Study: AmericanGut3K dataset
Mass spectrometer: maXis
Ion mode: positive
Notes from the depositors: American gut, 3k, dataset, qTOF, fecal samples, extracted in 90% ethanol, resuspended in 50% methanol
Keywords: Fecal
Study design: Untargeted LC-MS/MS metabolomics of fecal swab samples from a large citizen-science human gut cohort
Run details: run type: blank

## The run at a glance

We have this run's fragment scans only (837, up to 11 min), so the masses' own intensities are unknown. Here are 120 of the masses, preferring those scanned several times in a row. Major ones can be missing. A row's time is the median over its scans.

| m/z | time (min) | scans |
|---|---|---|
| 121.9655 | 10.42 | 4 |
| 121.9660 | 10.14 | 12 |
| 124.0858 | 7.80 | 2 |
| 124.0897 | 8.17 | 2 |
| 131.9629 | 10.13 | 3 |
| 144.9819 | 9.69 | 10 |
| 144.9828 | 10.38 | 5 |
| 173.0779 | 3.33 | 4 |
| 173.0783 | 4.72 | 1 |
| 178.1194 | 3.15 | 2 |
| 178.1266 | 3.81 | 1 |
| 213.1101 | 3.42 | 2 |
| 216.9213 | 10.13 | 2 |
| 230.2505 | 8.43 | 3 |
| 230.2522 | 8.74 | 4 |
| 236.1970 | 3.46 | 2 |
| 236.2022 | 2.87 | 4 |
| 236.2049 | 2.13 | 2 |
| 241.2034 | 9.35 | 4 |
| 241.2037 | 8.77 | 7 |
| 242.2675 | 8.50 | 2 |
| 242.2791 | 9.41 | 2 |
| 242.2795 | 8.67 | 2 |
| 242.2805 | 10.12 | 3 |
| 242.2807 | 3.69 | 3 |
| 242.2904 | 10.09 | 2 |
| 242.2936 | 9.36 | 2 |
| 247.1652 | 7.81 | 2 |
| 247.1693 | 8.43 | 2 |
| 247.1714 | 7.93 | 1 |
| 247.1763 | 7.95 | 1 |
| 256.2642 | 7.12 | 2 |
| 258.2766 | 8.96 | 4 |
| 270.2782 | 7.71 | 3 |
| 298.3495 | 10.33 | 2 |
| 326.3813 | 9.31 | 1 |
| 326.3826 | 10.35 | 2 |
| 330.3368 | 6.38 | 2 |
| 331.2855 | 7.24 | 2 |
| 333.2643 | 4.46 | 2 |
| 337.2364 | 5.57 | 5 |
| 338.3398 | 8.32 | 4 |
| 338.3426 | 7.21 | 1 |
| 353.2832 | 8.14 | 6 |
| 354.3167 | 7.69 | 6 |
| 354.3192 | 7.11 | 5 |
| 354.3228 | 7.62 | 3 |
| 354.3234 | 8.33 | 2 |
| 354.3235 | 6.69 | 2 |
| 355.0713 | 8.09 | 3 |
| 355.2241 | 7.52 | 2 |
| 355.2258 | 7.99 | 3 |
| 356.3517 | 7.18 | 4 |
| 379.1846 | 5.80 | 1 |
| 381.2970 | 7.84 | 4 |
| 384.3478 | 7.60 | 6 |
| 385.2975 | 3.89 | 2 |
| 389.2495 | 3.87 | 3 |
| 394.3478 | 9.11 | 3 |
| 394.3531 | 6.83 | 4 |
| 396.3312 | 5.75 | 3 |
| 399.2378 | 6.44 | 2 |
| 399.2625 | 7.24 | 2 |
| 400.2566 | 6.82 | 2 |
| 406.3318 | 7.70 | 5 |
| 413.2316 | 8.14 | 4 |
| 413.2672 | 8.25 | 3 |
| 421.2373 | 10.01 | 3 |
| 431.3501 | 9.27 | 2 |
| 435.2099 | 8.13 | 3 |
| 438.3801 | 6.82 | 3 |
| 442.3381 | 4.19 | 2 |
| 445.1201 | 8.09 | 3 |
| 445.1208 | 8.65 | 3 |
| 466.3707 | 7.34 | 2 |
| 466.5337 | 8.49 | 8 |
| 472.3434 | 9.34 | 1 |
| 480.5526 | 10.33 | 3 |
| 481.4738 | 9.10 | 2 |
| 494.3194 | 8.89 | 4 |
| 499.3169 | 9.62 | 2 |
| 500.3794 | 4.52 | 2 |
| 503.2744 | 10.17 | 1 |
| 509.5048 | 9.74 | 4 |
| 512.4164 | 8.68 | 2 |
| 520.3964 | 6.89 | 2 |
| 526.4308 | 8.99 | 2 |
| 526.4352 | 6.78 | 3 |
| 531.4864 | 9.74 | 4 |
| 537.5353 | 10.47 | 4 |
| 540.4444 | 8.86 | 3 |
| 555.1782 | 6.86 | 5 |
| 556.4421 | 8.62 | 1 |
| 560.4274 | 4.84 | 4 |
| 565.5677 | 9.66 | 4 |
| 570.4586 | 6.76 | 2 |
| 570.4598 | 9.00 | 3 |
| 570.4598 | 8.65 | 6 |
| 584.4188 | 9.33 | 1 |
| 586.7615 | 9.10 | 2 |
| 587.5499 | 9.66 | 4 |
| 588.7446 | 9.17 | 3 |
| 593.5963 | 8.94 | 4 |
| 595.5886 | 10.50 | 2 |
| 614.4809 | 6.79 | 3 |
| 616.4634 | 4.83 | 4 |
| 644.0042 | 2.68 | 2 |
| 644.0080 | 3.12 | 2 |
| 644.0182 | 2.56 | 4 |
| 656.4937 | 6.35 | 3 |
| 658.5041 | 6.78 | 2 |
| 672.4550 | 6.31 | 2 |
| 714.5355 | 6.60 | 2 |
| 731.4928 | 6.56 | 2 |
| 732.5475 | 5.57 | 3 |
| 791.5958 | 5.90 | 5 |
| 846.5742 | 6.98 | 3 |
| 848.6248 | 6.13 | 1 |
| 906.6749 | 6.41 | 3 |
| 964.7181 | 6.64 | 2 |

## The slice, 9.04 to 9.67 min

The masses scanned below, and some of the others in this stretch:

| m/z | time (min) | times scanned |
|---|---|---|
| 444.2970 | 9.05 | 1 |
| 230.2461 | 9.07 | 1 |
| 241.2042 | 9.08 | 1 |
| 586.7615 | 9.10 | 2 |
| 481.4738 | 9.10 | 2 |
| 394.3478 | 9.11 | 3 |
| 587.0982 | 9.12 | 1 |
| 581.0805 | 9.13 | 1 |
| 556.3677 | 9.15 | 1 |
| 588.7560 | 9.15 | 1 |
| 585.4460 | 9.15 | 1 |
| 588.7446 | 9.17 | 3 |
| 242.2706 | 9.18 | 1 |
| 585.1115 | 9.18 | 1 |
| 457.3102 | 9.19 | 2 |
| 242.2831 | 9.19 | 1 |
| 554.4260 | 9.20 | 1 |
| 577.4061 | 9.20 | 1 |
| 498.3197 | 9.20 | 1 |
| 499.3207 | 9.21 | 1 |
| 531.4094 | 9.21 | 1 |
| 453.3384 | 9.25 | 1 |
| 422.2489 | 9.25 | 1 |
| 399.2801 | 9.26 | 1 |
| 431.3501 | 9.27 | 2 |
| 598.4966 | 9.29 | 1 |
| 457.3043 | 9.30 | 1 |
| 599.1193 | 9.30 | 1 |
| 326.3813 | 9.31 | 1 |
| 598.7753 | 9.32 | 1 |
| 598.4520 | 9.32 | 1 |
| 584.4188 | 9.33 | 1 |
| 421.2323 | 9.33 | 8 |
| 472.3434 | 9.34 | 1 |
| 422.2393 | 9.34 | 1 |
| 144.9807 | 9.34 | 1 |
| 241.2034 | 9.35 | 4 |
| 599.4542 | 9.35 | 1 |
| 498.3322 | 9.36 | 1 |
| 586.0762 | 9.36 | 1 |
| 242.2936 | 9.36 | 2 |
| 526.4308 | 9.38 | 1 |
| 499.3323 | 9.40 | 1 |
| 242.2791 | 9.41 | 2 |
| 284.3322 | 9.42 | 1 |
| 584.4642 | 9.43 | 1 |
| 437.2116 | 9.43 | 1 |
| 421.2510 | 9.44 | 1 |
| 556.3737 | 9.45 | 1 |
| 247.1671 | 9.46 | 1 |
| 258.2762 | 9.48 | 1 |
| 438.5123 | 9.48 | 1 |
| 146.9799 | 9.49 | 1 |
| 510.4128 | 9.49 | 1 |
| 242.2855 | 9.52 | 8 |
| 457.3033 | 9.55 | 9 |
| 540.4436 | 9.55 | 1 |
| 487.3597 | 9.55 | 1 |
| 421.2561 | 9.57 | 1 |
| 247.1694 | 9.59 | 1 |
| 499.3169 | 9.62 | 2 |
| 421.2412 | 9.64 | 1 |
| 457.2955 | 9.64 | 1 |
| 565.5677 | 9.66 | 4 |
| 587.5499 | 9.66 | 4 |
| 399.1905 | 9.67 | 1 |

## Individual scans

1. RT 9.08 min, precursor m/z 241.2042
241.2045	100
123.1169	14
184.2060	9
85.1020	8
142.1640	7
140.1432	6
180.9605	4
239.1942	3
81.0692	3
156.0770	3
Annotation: No annotation.

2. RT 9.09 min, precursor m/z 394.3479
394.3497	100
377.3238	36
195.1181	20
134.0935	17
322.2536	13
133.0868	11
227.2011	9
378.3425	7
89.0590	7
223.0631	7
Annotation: Fragments with one fitting formula: 89.0590 C4H9O2+.

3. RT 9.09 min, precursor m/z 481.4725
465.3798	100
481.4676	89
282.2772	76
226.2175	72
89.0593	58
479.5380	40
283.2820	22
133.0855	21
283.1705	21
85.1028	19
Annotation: Fragments with one fitting formula: 89.0593 C4H9O2+.

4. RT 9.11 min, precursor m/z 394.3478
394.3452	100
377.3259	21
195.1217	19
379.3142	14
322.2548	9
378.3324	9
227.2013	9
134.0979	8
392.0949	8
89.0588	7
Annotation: Tentative composition C28H44N+. A better scan would help confirm this.

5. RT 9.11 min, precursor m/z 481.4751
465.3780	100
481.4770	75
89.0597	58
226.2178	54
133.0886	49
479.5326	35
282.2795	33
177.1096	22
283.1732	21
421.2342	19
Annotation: Fragments with one fitting formula: 89.0597 C4H9O2+.

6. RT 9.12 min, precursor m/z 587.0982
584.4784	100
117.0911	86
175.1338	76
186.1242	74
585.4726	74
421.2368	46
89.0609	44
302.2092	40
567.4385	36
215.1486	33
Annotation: Fragments with one fitting formula: 117.0911 C6H13O2+.

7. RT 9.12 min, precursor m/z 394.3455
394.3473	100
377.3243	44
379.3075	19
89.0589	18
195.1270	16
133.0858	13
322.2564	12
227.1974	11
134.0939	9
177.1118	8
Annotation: Tentative composition C28H44N+. A better scan would help confirm this.

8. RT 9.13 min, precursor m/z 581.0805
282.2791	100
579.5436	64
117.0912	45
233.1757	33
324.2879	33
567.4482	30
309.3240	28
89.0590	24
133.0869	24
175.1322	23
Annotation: Fragments with one fitting formula: 117.0912 C6H13O2+, 89.0590 C4H9O2+.

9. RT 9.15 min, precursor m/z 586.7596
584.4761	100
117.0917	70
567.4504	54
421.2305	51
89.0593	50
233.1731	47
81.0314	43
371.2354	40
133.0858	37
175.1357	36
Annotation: Fragments with one fitting formula: 117.0917 C6H13O2+, 89.0593 C4H9O2+.

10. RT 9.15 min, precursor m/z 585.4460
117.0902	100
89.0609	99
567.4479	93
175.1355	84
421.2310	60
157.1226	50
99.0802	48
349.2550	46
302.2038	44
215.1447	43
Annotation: Fragments with one fitting formula: 157.1226 C9H17O2+.

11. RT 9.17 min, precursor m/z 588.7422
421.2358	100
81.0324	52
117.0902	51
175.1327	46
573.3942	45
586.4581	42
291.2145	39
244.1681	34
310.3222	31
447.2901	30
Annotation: No confident match or formula.

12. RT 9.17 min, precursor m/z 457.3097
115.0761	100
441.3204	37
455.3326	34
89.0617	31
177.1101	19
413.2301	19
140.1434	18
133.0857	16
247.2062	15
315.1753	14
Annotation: Fragments with one fitting formula: 140.1434 C9H18N+, 115.0761 C6H11O2+.

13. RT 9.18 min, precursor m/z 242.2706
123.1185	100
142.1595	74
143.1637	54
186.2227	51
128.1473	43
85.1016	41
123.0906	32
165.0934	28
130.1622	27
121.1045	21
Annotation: No confident match or formula.

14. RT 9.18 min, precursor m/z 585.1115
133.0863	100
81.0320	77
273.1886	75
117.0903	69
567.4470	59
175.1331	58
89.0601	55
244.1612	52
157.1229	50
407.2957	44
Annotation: Fragments with one fitting formula: 157.1229 C9H17O2+, 133.0863 C6H13O3+, 89.0601 C4H9O2+.

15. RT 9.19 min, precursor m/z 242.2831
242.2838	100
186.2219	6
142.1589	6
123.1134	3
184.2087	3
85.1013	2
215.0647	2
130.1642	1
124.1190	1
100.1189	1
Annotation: Ion formula C16H36N+; adduct and structure open.

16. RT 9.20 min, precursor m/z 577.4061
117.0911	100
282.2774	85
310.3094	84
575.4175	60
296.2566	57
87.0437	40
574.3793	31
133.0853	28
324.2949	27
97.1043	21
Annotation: Fragments with one fitting formula: 117.0911 C6H13O2+, 87.0437 C4H7O2+.

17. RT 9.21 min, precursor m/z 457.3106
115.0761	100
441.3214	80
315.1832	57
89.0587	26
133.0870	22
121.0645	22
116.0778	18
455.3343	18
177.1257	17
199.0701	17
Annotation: Fragments with one fitting formula: 115.0761 C6H11O2+, 89.0587 C4H9O2+.

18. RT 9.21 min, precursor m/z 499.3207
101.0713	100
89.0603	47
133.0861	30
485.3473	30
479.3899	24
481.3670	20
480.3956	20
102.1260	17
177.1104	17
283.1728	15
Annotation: Fragments with one fitting formula: 133.0861 C6H13O3+, 101.0713 C4H9N2O+, 89.0603 C4H9O2+.

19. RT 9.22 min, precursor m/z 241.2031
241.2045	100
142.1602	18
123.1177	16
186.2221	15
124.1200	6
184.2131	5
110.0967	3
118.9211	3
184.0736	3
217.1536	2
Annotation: Fragments with one fitting formula: 110.0967 C7H12N+.

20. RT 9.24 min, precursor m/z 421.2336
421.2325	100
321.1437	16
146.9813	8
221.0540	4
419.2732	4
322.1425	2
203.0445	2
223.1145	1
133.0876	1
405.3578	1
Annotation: Tentatively Tri(butoxyethyl)phosphate, CCCCOCCOP(=O)(OCCOCCCC)OCCOCCCC (C18H39O7P, [M+Na]+). A better scan would help confirm this. Estimated probability 0.52.
Candidates for C18H39O7P [M+Na]+, with the chance of each:
  Tri(butoxyethyl)phosphate, CCCCOCCOP(=O)(OCCOCCCC)OCCOCCCC: 58%
  not listed: 42%
Peak assignments:
  146.9813 C2H5NaO4P+
  203.0445 C6H13NaO4P+
  221.0540 C6H15NaO5P+
  321.1437 C12H27NaO6P+ (loss of C6H12O)
  421.2325 precursor

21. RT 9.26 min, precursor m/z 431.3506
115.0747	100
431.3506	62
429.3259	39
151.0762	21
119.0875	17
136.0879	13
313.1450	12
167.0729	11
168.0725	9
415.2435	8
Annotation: Tentative composition C28H47O3+. A better scan would help confirm this. Estimated probability 0.88.
Peak assignments:
  115.0747 C6H11O2+
  136.0879 C9H12O+•
  431.3506 precursor

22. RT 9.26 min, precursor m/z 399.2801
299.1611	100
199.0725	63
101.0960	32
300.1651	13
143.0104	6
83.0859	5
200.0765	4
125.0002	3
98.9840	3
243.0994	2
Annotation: Tentative composition C28H35N2+. A better scan would help confirm this. Much of the strong signal is not assigned to this ion.

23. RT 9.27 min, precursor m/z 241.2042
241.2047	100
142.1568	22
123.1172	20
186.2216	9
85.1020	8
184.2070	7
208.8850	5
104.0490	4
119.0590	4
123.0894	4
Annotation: Unassigned.

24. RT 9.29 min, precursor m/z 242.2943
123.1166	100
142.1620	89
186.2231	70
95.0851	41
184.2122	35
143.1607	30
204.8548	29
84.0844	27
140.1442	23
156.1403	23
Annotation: Unknown.

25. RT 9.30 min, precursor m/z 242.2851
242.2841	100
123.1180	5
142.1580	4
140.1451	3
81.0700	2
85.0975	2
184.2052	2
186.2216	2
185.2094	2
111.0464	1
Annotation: Ion formula C16H36N+; adduct and structure open.

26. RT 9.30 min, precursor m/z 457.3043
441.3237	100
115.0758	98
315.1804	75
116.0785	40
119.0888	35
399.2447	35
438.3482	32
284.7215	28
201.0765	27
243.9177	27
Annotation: Fragments with one fitting formula: 115.0758 C6H11O2+.

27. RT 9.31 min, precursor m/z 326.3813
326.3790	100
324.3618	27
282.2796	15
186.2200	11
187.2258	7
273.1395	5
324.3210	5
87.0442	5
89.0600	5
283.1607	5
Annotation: Fragments with one fitting formula: 89.0600 C4H9O2+, 87.0442 C4H7O2+.

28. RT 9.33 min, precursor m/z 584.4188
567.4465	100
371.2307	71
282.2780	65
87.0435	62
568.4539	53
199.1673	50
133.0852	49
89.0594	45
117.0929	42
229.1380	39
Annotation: Fragments with one fitting formula: 89.0594 C4H9O2+, 87.0435 C4H7O2+.

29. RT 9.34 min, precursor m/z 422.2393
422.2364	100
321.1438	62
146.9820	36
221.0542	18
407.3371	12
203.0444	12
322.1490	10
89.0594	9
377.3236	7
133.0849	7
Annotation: Fragments with one fitting formula: 89.0594 C4H9O2+.

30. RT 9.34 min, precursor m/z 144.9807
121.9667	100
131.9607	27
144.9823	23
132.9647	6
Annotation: Tentative composition C2H7ClO3P+. A better scan would help confirm this. Much of the strong signal is not assigned to this ion.

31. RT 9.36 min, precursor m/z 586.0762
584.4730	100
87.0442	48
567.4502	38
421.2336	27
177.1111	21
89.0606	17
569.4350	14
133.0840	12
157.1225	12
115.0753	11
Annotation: Fragments with one fitting formula: 157.1225 C9H17O2+, 87.0442 C4H7O2+.

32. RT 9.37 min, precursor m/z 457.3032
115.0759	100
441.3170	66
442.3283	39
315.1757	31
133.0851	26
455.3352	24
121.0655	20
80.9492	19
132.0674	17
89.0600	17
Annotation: Fragments with one fitting formula: 121.0655 C8H9O+, 115.0759 C6H11O2+, 89.0600 C4H9O2+.

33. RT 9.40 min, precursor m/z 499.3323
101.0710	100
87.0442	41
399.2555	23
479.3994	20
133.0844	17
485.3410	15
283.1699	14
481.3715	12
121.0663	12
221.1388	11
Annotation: Fragments with one fitting formula: 101.0710 C4H9N2O+, 87.0442 C4H7O2+.

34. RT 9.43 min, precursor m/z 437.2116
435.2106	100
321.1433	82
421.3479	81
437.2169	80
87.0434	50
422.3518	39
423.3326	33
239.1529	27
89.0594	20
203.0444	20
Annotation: Fragments with one fitting formula: 89.0594 C4H9O2+, 87.0434 C4H7O2+.

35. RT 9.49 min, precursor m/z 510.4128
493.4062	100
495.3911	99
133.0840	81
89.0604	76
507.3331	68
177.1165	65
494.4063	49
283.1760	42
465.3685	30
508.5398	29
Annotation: Fragments with one fitting formula: 89.0604 C4H9O2+.

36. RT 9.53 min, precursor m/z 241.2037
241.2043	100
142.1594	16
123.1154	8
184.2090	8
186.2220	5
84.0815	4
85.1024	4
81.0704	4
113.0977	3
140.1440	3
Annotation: Fragments with one fitting formula: 142.1594 C9H20N+, 140.1440 C9H18N+, 84.0815 C5H10N+.

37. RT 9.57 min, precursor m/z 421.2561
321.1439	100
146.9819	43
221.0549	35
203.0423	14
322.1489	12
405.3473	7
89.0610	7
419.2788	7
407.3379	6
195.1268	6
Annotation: Tentative composition C20H33N6O4+. This spectrum alone may not be enough to confirm it. Estimated probability 0.68.
Candidates for C20H32N6O4 [M+H]+, with the chance of each:
  Val-Arg-Phe, CC(C)C(N)C(=O)NC(CCCN=C(N)N)C(=O)NC(Cc1ccccc1)C(=O)O: 30%
  not listed: 70%
Peak assignments:
  203.0423 C8H5N5O2+•
  221.0549 C10H9N2O4+
  321.1439 C14H19N5O4+•

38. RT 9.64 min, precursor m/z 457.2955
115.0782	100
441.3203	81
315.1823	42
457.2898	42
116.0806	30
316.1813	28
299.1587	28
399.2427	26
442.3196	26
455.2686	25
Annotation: Not annotated.

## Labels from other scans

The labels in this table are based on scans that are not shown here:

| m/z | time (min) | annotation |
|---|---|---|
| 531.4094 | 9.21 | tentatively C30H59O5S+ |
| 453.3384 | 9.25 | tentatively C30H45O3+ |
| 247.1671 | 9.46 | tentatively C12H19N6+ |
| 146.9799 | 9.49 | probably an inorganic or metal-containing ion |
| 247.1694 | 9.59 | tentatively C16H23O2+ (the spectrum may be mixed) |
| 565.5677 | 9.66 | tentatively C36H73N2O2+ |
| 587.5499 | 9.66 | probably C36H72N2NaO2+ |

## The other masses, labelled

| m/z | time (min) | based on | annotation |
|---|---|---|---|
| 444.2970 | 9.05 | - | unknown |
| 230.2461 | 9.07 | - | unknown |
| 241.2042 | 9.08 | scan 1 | unknown |
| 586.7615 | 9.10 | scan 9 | unknown |
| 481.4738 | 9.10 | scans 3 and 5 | unknown |
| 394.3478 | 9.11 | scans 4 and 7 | tentatively C28H44N+ |
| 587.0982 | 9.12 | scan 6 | unknown |
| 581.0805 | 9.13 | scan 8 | unknown |
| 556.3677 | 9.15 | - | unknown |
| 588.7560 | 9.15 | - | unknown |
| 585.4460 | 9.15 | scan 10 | unknown |
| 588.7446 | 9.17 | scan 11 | unknown |
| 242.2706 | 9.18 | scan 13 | unknown |
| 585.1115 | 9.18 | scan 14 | unknown |
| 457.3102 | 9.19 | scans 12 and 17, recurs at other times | unknown (perhaps background, or a peak's tail) |
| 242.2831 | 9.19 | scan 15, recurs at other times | probably C16H36N+ (perhaps background, or a peak's tail) |
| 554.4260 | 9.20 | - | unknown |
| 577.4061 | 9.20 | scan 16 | unknown |
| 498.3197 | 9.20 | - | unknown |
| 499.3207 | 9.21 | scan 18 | unknown |
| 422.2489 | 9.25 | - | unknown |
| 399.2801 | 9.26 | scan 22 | tentatively C28H35N2+ (the spectrum may be mixed) |
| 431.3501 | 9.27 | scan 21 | tentatively C28H47O3+ |
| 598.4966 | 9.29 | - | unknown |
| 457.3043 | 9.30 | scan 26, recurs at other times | unknown (perhaps background, or a peak's tail) |
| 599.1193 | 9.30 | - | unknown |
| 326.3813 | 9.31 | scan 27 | unknown |
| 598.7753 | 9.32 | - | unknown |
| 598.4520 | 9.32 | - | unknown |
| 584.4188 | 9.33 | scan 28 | unknown |
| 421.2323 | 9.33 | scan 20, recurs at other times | tentatively Tri(butoxyethyl)phosphate, C18H39O7P [M+Na]+, usually a lab contaminant (perhaps background, or a peak's tail) |
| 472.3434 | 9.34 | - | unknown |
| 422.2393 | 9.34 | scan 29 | unknown |
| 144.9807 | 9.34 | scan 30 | tentatively C2H7ClO3P+ (the spectrum may be mixed) |
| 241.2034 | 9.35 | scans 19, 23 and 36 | unknown |
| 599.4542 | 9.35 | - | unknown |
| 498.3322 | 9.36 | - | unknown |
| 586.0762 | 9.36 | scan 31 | unknown |
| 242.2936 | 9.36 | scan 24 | unknown |
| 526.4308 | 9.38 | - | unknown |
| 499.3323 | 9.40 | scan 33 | unknown |
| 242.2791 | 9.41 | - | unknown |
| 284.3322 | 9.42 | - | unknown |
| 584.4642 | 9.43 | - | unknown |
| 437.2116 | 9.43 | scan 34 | unknown |
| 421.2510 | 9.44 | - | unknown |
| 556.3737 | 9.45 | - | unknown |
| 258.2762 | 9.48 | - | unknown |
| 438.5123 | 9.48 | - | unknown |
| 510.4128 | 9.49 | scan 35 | unknown |
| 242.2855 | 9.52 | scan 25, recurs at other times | probably C16H36N+ (perhaps background, or a peak's tail) |
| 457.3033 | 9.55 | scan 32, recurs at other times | unknown (perhaps background, or a peak's tail) |
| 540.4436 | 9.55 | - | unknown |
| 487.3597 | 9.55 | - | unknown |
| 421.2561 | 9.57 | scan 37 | tentatively C20H33N6O4+ |
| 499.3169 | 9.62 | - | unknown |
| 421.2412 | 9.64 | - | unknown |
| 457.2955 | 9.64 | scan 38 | unknown |
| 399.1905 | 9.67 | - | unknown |